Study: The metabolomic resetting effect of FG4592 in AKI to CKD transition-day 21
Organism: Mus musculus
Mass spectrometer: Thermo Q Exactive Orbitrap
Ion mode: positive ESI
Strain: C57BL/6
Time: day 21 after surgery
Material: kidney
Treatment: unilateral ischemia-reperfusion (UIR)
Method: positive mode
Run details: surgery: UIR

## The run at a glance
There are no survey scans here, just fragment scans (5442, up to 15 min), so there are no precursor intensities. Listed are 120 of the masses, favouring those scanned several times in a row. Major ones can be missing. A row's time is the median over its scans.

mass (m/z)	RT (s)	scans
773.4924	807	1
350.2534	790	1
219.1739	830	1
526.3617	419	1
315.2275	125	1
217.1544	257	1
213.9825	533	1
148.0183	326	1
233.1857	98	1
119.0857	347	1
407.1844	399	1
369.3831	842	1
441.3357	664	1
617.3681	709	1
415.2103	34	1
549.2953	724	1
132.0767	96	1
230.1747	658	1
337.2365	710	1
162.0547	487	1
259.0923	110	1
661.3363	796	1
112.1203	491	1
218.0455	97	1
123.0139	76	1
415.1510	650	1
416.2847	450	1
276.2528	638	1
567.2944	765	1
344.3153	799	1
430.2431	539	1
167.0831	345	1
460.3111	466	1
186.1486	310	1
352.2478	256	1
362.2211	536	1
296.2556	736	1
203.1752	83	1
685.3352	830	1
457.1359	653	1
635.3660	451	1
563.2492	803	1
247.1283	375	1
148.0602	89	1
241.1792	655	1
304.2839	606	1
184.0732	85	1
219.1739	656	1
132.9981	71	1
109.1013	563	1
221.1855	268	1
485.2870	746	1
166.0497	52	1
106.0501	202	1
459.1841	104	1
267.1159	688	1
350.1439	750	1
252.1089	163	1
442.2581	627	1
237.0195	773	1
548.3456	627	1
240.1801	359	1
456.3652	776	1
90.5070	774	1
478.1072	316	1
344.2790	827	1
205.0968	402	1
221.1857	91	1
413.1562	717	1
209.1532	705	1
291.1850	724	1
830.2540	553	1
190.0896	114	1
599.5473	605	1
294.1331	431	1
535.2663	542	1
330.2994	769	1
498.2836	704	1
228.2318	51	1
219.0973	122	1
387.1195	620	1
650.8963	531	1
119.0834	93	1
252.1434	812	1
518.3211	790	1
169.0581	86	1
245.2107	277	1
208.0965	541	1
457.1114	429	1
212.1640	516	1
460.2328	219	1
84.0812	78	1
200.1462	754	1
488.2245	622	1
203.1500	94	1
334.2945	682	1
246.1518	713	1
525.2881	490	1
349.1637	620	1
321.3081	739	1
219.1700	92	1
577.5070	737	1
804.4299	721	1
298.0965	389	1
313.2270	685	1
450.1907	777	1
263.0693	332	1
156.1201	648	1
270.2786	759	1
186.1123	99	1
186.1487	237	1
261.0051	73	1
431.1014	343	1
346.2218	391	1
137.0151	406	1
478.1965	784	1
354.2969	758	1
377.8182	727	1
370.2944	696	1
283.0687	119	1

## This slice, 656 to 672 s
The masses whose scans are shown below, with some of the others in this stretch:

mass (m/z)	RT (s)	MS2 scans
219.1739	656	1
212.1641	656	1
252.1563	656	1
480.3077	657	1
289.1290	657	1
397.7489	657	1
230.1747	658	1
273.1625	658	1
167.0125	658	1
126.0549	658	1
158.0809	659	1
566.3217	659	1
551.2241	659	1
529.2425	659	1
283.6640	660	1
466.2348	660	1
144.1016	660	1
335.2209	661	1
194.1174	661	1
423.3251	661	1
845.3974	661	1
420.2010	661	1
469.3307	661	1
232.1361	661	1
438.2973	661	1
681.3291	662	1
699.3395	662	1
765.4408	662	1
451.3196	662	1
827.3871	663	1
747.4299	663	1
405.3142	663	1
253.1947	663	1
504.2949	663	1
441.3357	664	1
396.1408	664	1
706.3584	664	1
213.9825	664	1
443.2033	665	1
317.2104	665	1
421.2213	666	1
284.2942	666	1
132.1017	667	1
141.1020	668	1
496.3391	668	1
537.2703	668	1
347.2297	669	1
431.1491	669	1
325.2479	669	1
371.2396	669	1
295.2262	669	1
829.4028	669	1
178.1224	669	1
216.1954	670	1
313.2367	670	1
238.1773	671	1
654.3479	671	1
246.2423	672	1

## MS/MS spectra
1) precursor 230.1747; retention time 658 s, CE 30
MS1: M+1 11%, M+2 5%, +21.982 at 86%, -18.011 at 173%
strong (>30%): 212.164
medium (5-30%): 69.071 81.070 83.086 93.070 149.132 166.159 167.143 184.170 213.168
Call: Ion C12H24NO3+, likely [M+H]+ of C12H23NO3; structure open. Estimated probability 0.97. Class: Fatty Acyls.
Candidates for C12H23NO3 [M+H]+, with the chance of each: 12-amino-12-oxododecanoic acid, NC(=O)CCCCCCCCCCC(=O)O (in silico), p=21%; something else, p=79%
Peaks: m/z 69.071 C5H9+; m/z 81.070 C6H9+; m/z 83.086 C6H11+; m/z 93.070 C7H9+; m/z 149.132 C11H17+; m/z 166.159 C11H20N+ loss of CH2O2 + H2O; m/z 167.143 C11H19O+ loss of CH5NO2; m/z 184.170 C11H22NO+ loss of CH2O2; m/z 212.164 C12H22NO2+ loss of H2O

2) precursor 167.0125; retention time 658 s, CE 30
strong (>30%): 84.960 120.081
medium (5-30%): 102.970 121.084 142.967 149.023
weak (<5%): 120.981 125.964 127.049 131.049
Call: Unknown. The spectrum may be mixed.

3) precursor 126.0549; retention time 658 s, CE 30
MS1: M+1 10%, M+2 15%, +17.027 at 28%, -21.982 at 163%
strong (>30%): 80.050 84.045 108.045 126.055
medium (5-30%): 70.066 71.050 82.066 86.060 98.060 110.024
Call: Ion C6H8NO2+, likely [M+H]+ of C6H7NO2; structure open. Estimated probability 0.79.
Peaks: m/z 70.066 C4H8N+ loss of C2O2; m/z 71.050 C4H7O+ loss of C2HNO; m/z 80.050 C5H6N+ loss of CH2O2; m/z 82.066 C5H8N+ loss of CO2; m/z 84.045 C4H6NO+ loss of C2H2O; m/z 98.060 C5H8NO+ loss of CO; m/z 108.045 C6H6NO+ loss of H2O; m/z 110.024 C5H4NO2+ loss of CH4; m/z 126.055 precursor

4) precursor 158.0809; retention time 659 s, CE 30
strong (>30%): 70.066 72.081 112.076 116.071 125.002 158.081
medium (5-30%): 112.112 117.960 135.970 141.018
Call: The ion is C7H12NO3+. Estimated probability 1.00. Class: Carboxylic acids and derivatives.
Candidates for C7H11NO3 [M+H]+, with the chance of each: N-acetylproline, CC(=O)N1CCCC1C(=O)O, p=26%; something else, p=74%
Peaks: m/z 70.066 C4H8N+ loss of C3H4O3; m/z 72.081 C4H10N+ loss of C3H2O3; m/z 112.076 C6H10NO+ loss of CH2O2; m/z 116.071 C5H10NO2+ loss of C2H2O; m/z 158.081 precursor

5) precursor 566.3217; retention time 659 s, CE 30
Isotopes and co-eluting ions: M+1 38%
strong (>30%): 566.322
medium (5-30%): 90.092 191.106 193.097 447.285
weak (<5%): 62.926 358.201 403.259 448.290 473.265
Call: By mass alone: 90.092 C4H12NO+.

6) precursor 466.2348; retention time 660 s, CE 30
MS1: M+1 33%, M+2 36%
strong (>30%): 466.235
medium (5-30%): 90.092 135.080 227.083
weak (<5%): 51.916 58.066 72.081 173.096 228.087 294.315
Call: Best ion formula, uncertain: C25H37ClNO5+. Estimated probability 0.61. Class: Benzene and substituted derivatives.
Peaks: m/z 58.066 C3H8N+; m/z 72.081 C4H10N+; m/z 90.092 C4H12NO+; m/z 135.080 C9H11O+; m/z 173.096 C12H13O+; m/z 227.083 C12H16ClO2+; m/z 466.235 precursor

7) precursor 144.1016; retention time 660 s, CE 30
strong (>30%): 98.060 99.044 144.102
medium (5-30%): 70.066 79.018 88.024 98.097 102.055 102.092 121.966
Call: The ion is C7H14NO2+. Estimated probability 0.99.
Peaks: m/z 70.066 C4H8N+ loss of C3H6O2; m/z 79.018 C5H3O+; m/z 98.060 C5H8NO+ loss of C2H6O; m/z 98.097 C6H12N+ loss of CH2O2; m/z 99.044 C5H7O2+ loss of C2H7N; m/z 102.055 C4H8NO2+ loss of C3H6; m/z 102.092 C5H12NO+ loss of C2H2O; m/z 144.102 precursor

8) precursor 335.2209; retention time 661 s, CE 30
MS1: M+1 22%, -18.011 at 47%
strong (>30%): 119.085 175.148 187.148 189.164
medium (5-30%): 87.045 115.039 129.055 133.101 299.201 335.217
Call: The ion is C20H31O4+. Estimated probability 1.00.
Peaks: m/z 87.045 C4H7O2+; m/z 115.039 C5H7O3+; m/z 119.085 C9H11+; m/z 129.055 C6H9O3+; m/z 133.101 C10H13+; m/z 175.148 C13H19+; m/z 187.148 C14H19+; m/z 189.164 C14H21+; m/z 299.201 C20H27O2+ loss of 2 H2O

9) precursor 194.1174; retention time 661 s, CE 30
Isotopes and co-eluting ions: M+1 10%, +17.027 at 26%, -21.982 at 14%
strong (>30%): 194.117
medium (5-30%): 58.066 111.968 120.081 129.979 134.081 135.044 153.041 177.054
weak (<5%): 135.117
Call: The ion is C11H16NO2+. Estimated probability 0.98.
Peaks: m/z 58.066 C3H8N+; m/z 120.081 C8H10N+ loss of C3H6O2; m/z 135.044 C8H7O2+ loss of C3H9N; m/z 135.117 C10H15+ loss of CHNO2; m/z 194.117 precursor

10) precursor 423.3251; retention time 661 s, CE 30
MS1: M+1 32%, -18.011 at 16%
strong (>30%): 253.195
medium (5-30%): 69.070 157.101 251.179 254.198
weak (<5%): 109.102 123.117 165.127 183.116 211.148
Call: The ion is C29H43O2+. Estimated probability 0.95.
Peaks: m/z 69.070 C5H9+; m/z 109.102 C8H13+; m/z 123.117 C9H15+; m/z 157.101 C12H13+; m/z 165.127 C11H17O+; m/z 183.116 C14H15+; m/z 251.179 C19H23+; m/z 253.195 C19H25+

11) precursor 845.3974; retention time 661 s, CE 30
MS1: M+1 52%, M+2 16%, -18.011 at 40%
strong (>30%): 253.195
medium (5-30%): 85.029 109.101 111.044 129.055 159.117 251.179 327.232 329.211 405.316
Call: By mass alone: 129.055 C6H9O3+, 111.044 C6H7O2+, 109.101 C8H13+, 85.029 C4H5O2+.

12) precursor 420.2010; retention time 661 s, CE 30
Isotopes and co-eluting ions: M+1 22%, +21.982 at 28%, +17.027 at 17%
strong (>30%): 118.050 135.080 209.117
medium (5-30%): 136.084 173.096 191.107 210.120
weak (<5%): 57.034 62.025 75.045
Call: Best ion formula, uncertain: C22H30NO7+. Estimated probability 0.79.
Peaks: m/z 118.050 C4H8NO3+; m/z 135.080 C9H11O+; m/z 173.096 C12H13O+; m/z 191.107 C12H15O2+; m/z 209.117 C12H17O3+

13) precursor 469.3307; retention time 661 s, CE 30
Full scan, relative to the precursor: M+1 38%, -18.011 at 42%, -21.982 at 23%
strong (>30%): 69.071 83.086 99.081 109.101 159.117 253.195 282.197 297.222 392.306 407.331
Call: The ion is C30H45O4+. Estimated probability 0.99.
Peaks: m/z 69.071 C5H9+; m/z 83.086 C6H11+; m/z 99.081 C6H11O+; m/z 109.101 C8H13+; m/z 159.117 C12H15+; m/z 253.195 C19H25+; m/z 297.222 C21H29O+; m/z 407.331 C29H43O+ loss of CH2O3

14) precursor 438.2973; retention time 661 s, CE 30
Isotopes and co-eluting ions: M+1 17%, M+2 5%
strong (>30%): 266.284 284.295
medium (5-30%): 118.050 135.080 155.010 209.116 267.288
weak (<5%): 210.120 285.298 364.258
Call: C21H44NO6P, [M+H]+: LPE O-16:1 or an isomer (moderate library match). The chain is known only by its carbons and double bonds. Belongs to ether lysophosphatidylethanolamine.
Peaks: m/z 155.010 C3H8O5P+; m/z 266.284 C18H36N+; m/z 284.295 C18H38NO+

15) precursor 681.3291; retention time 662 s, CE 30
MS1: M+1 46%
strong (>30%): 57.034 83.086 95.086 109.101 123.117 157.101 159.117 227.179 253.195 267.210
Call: By mass alone: 159.117 C12H15+, 157.101 C12H13+, 123.117 C9H15+, 109.101 C8H13+, 95.086 C7H11+, 83.086 C6H11+.

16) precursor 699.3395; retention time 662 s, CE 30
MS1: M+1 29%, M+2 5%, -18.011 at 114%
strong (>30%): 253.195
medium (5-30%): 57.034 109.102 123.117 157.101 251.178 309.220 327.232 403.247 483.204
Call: By mass alone: 123.117 C9H15+, 109.102 C8H13+.

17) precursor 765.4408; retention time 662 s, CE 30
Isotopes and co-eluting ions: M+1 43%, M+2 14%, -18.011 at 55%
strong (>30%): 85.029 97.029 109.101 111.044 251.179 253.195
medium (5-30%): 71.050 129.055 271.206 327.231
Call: Best ion formula, uncertain: C41H65O13+. Estimated probability 0.78.
Peaks: m/z 71.050 C4H7O+; m/z 85.029 C4H5O2+; m/z 97.029 C5H5O2+; m/z 109.101 C8H13+; m/z 111.044 C6H7O2+; m/z 129.055 C6H9O3+; m/z 251.179 C19H23+; m/z 271.206 C19H27O+

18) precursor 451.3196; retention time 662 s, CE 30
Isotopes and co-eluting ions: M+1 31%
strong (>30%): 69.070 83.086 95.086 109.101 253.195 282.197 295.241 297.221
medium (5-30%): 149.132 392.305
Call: The ion is C30H43O3+. Estimated probability 0.97.
Peaks: m/z 69.070 C5H9+; m/z 83.086 C6H11+; m/z 95.086 C7H11+; m/z 109.101 C8H13+; m/z 253.195 C19H25+; m/z 297.221 C21H29O+

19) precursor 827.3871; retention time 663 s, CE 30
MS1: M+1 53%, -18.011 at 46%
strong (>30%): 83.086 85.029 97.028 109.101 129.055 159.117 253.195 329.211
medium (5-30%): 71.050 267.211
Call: By mass alone: 159.117 C12H15+, 129.055 C6H9O3+, 109.101 C8H13+, 97.028 C5H5O2+, 85.029 C4H5O2+, 83.086 C6H11+, 71.050 C4H7O+.

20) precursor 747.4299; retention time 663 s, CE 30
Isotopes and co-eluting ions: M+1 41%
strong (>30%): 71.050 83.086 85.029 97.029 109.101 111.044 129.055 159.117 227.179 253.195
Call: By mass alone: 159.117 C12H15+, 129.055 C6H9O3+, 111.044 C6H7O2+, 109.101 C8H13+, 97.029 C5H5O2+, 85.029 C4H5O2+, 83.086 C6H11+, 71.050 C4H7O+.

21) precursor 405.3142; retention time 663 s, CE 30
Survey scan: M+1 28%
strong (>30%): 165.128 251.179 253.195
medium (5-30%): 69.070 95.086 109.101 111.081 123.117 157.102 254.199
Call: Best ion formula, uncertain: C29H41O+. Estimated probability 0.59.
Peaks: m/z 69.070 C5H9+; m/z 95.086 C7H11+; m/z 109.101 C8H13+; m/z 111.081 C7H11O+; m/z 123.117 C9H15+; m/z 157.102 C12H13+; m/z 165.128 C11H17O+; m/z 253.195 C19H25+

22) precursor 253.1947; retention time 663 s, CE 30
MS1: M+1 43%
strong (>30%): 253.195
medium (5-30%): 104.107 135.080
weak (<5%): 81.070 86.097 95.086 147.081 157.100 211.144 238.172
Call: By mass alone: 104.107 C5H14NO+, 95.086 C7H11+, 81.070 C6H9+.

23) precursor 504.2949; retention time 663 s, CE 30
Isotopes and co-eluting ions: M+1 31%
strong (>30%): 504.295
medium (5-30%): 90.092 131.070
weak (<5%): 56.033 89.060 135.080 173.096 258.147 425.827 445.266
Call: Best ion formula, uncertain: C28H42NO7+. Estimated probability 0.62.
Peaks: m/z 90.092 C4H12NO+; m/z 131.070 C6H11O3+; m/z 135.080 C9H11O+; m/z 173.096 C12H13O+; m/z 504.295 precursor

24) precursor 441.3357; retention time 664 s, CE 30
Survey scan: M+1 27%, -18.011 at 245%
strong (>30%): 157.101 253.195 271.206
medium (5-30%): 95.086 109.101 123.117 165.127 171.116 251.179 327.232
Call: The ion is C29H45O3+. Estimated probability 0.96. Class: Steroids and steroid derivatives.
Peaks: m/z 95.086 C7H11+; m/z 109.101 C8H13+; m/z 123.117 C9H15+; m/z 157.101 C12H13+; m/z 165.127 C11H17O+; m/z 253.195 C19H25+; m/z 271.206 C19H27O+; m/z 327.232 C22H31O2+

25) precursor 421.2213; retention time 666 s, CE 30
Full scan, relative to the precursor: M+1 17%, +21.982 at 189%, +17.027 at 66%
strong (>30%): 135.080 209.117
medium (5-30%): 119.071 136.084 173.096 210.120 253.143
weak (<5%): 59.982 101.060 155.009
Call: Best formula C23H32O7 as [M+H]+; not identified further.
Peaks: m/z 119.071 C5H11O3+; m/z 135.080 C9H11O+; m/z 173.096 C12H13O+; m/z 209.117 C12H17O3+; m/z 253.143 C14H21O4+

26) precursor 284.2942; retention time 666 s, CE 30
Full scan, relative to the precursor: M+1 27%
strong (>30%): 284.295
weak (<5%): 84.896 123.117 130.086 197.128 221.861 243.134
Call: Best ion formula, uncertain: C18H38NO+.

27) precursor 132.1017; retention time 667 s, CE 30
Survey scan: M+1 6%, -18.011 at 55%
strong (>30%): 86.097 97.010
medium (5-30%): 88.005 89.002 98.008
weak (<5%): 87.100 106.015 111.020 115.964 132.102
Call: Ion C6H14NO2+, likely [M+H]+ of C6H13NO2; structure open. Estimated probability 0.98. Class: Carboxylic acids and derivatives.
Candidates for C6H13NO2 [M+H]+, with the chance of each: Leucine, CC(C)CC(N)C(=O)O, p=13%; Isoleucine, CCC(C)C(N)C(=O)O, p=6%; Norleucine, CCCCC(N)C(=O)O, p=4%; something else, p=77%
Peaks: m/z 86.097 C5H12N+ loss of CH2O2; m/z 132.102 precursor

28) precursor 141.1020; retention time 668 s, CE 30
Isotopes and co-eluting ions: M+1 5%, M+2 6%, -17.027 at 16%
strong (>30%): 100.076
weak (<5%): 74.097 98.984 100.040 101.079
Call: The ion is C7H13N2O+. Estimated probability 1.00.
Peaks: m/z 100.076 C5H10NO+ loss of C2H3N

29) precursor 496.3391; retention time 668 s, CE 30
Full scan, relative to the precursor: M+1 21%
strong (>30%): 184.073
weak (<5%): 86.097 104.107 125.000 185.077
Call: Fragments are those of a lysophosphatidylcholine. Mass fits LPC 16:0, C24H50NO7P, as [M+H]+. The spectrum gives chain length, not branching or attachment site.
Peaks: m/z 86.097 C5H12N+; m/z 184.073 C5H15NO4P+

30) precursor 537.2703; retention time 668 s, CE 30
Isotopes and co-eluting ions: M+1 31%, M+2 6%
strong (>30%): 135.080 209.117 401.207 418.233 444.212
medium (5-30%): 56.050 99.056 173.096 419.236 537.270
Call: Formula candidates: C20H39FN8O6P+ 0.60. Top candidate: [M+H]+ of C20H38FN8O6P. Assuming C20H39FN8O6P+: assigned ions: 418.233 C16H33N7O4P+, 99.056 C4H7N2O+, 56.050 C3H6N+.

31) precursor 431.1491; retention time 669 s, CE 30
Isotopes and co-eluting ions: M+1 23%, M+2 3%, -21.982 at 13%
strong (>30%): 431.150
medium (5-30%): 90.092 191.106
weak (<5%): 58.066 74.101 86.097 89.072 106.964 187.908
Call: By mass alone: 90.092 C4H12NO+, 58.066 C3H8N+. Formula candidates: C27H19N4O2+ 0.08.

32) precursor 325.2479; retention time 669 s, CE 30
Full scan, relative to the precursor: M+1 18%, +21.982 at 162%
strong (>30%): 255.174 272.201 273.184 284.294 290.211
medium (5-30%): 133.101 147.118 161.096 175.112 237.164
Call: Best ion formula, uncertain: C18H33N2O3+. This spectrum alone may not be enough to confirm it. Estimated probability 0.55.
Peaks: m/z 133.101 C10H13+; m/z 147.118 C11H15+; m/z 161.096 C11H13O+; m/z 175.112 C12H15O+; m/z 272.201 C18H26NO+ loss of 2 H2O + NH3; m/z 290.211 C18H28NO2+ loss of H2O + NH3

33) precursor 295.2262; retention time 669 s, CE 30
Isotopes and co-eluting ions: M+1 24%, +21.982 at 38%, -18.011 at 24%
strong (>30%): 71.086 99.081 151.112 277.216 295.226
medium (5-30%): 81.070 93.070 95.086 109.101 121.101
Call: The ion is C18H31O3+. Estimated probability 1.00.
Peaks: m/z 71.086 C5H11+; m/z 81.070 C6H9+; m/z 93.070 C7H9+; m/z 95.086 C7H11+; m/z 99.081 C6H11O+; m/z 109.101 C8H13+; m/z 121.101 C9H13+; m/z 151.112 C10H15O+; m/z 277.216 C18H29O2+ loss of H2O; m/z 295.226 precursor

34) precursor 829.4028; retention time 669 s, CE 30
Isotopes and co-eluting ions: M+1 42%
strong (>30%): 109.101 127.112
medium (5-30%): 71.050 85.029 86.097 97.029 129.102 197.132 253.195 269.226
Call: By mass alone: 129.102 C6H13N2O+, 127.112 C8H15O+, 109.101 C8H13+, 97.029 C5H5O2+, 86.097 C5H12N+, 85.029 C4H5O2+, 71.050 C4H7O+.

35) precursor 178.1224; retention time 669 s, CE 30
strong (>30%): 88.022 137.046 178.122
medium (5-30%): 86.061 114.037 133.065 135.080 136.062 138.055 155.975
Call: The ion is C11H16NO+. This scan alone may not settle the call. The spectrum may be mixed.

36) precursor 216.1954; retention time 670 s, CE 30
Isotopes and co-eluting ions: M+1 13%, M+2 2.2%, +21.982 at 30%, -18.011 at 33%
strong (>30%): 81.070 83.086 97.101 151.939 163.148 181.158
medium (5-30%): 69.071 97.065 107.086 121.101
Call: The ion is C12H26NO2+. Estimated probability 1.00.
Peaks: m/z 69.071 C5H9+; m/z 81.070 C6H9+; m/z 83.086 C6H11+; m/z 97.065 C6H9O+; m/z 97.101 C7H13+; m/z 107.086 C8H11+; m/z 121.101 C9H13+; m/z 163.148 C12H19+ loss of 2 H2O + NH3; m/z 181.158 C12H21O+ loss of H2O + NH3

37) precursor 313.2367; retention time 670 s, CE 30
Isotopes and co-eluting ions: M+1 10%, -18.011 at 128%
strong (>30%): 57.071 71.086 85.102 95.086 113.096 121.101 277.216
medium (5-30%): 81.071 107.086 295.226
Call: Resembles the [M+H-H2O]+ spectrum of FA 18:1;O2 (m/z 297.2424); the precursor differs by +O. Ion formula C18H33O4+. Treat the relationship as a lead only.
Peaks: m/z 57.071 C4H9+; m/z 71.086 C5H11+; m/z 81.071 C6H9+; m/z 85.102 C6H13+; m/z 95.086 C7H11+; m/z 107.086 C8H11+; m/z 113.096 C7H13O+; m/z 121.101 C9H13+; m/z 277.216 C18H29O2+ loss of 2 H2O

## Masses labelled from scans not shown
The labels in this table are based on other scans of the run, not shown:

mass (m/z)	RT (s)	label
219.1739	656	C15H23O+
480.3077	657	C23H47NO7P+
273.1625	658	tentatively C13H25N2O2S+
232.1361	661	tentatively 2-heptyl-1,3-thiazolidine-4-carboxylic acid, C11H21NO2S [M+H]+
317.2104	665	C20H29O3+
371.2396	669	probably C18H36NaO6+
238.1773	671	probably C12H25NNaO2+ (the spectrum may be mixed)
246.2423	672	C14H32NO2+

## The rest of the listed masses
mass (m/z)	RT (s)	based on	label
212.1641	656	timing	probably [M+H-H2O]+ of the molecule that gives 230.1747 (C12H23NO3)
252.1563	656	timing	probably [M+Na]+ of the molecule that gives 230.1747 (C12H23NO3)
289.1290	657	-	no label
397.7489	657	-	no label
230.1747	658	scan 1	probably C12H23NO3 [M+H]+
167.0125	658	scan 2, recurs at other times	no label (perhaps background, or a peak's tail)
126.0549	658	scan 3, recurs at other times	probably C6H7NO2 [M+H]+ (perhaps background, or a peak's tail)
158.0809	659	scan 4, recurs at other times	C7H12NO3+ (perhaps background, or a peak's tail)
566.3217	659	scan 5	no label
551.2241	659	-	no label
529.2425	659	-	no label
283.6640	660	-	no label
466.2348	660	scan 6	tentatively C25H37ClNO5+
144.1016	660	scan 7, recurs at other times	C7H14NO2+ (perhaps background, or a peak's tail)
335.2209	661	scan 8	C20H31O4+
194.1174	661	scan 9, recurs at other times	C11H16NO2+ (perhaps background, or a peak's tail)
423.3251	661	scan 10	C29H43O2+
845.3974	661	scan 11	no label
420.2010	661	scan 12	tentatively C22H30NO7+
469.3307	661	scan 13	C30H45O4+
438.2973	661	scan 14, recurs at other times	tentatively LPE O-16:1 or an isomer, C21H44NO6P [M+H]+ (perhaps background, or a peak's tail)
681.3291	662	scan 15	no label
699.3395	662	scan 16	no label
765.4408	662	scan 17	tentatively C41H65O13+
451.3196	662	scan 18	C30H43O3+
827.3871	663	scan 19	no label
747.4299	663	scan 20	no label
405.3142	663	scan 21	tentatively C29H41O+
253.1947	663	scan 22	no label
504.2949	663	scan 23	tentatively C28H42NO7+
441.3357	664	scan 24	C29H45O3+
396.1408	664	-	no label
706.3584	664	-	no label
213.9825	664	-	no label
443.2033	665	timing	probably [M+Na]+ of the molecule that gives 421.2213 (C23H32O7)
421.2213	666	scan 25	probably C23H32O7 [M+H]+
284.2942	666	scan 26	tentatively C18H38NO+
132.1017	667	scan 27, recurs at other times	probably C6H13NO2 [M+H]+ (perhaps background, or a peak's tail)
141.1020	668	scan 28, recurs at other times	C7H13N2O+ (perhaps background, or a peak's tail)
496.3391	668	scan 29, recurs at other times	LPC 16:0, C24H50NO7P [M+H]+ (perhaps background, or a peak's tail)
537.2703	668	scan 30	no label
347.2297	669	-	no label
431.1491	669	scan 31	no label
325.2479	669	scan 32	tentatively C18H33N2O3+
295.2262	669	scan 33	C18H31O3+
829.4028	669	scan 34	no label
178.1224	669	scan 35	probably C11H16NO+ (the spectrum may be mixed)
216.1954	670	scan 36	C12H26NO2+
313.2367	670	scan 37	C18H33O4+
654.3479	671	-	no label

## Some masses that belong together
- At 658 s, 3 masses probably come from one molecule, C12H23NO3: 230.1747 [M+H]+, 252.1563 [M+Na]+ and 212.1641 [M+H-H2O]+.
- At 666 s, 2 masses probably come from one molecule, C23H32O7: 421.2213 [M+H]+ and 443.2033 [M+Na]+.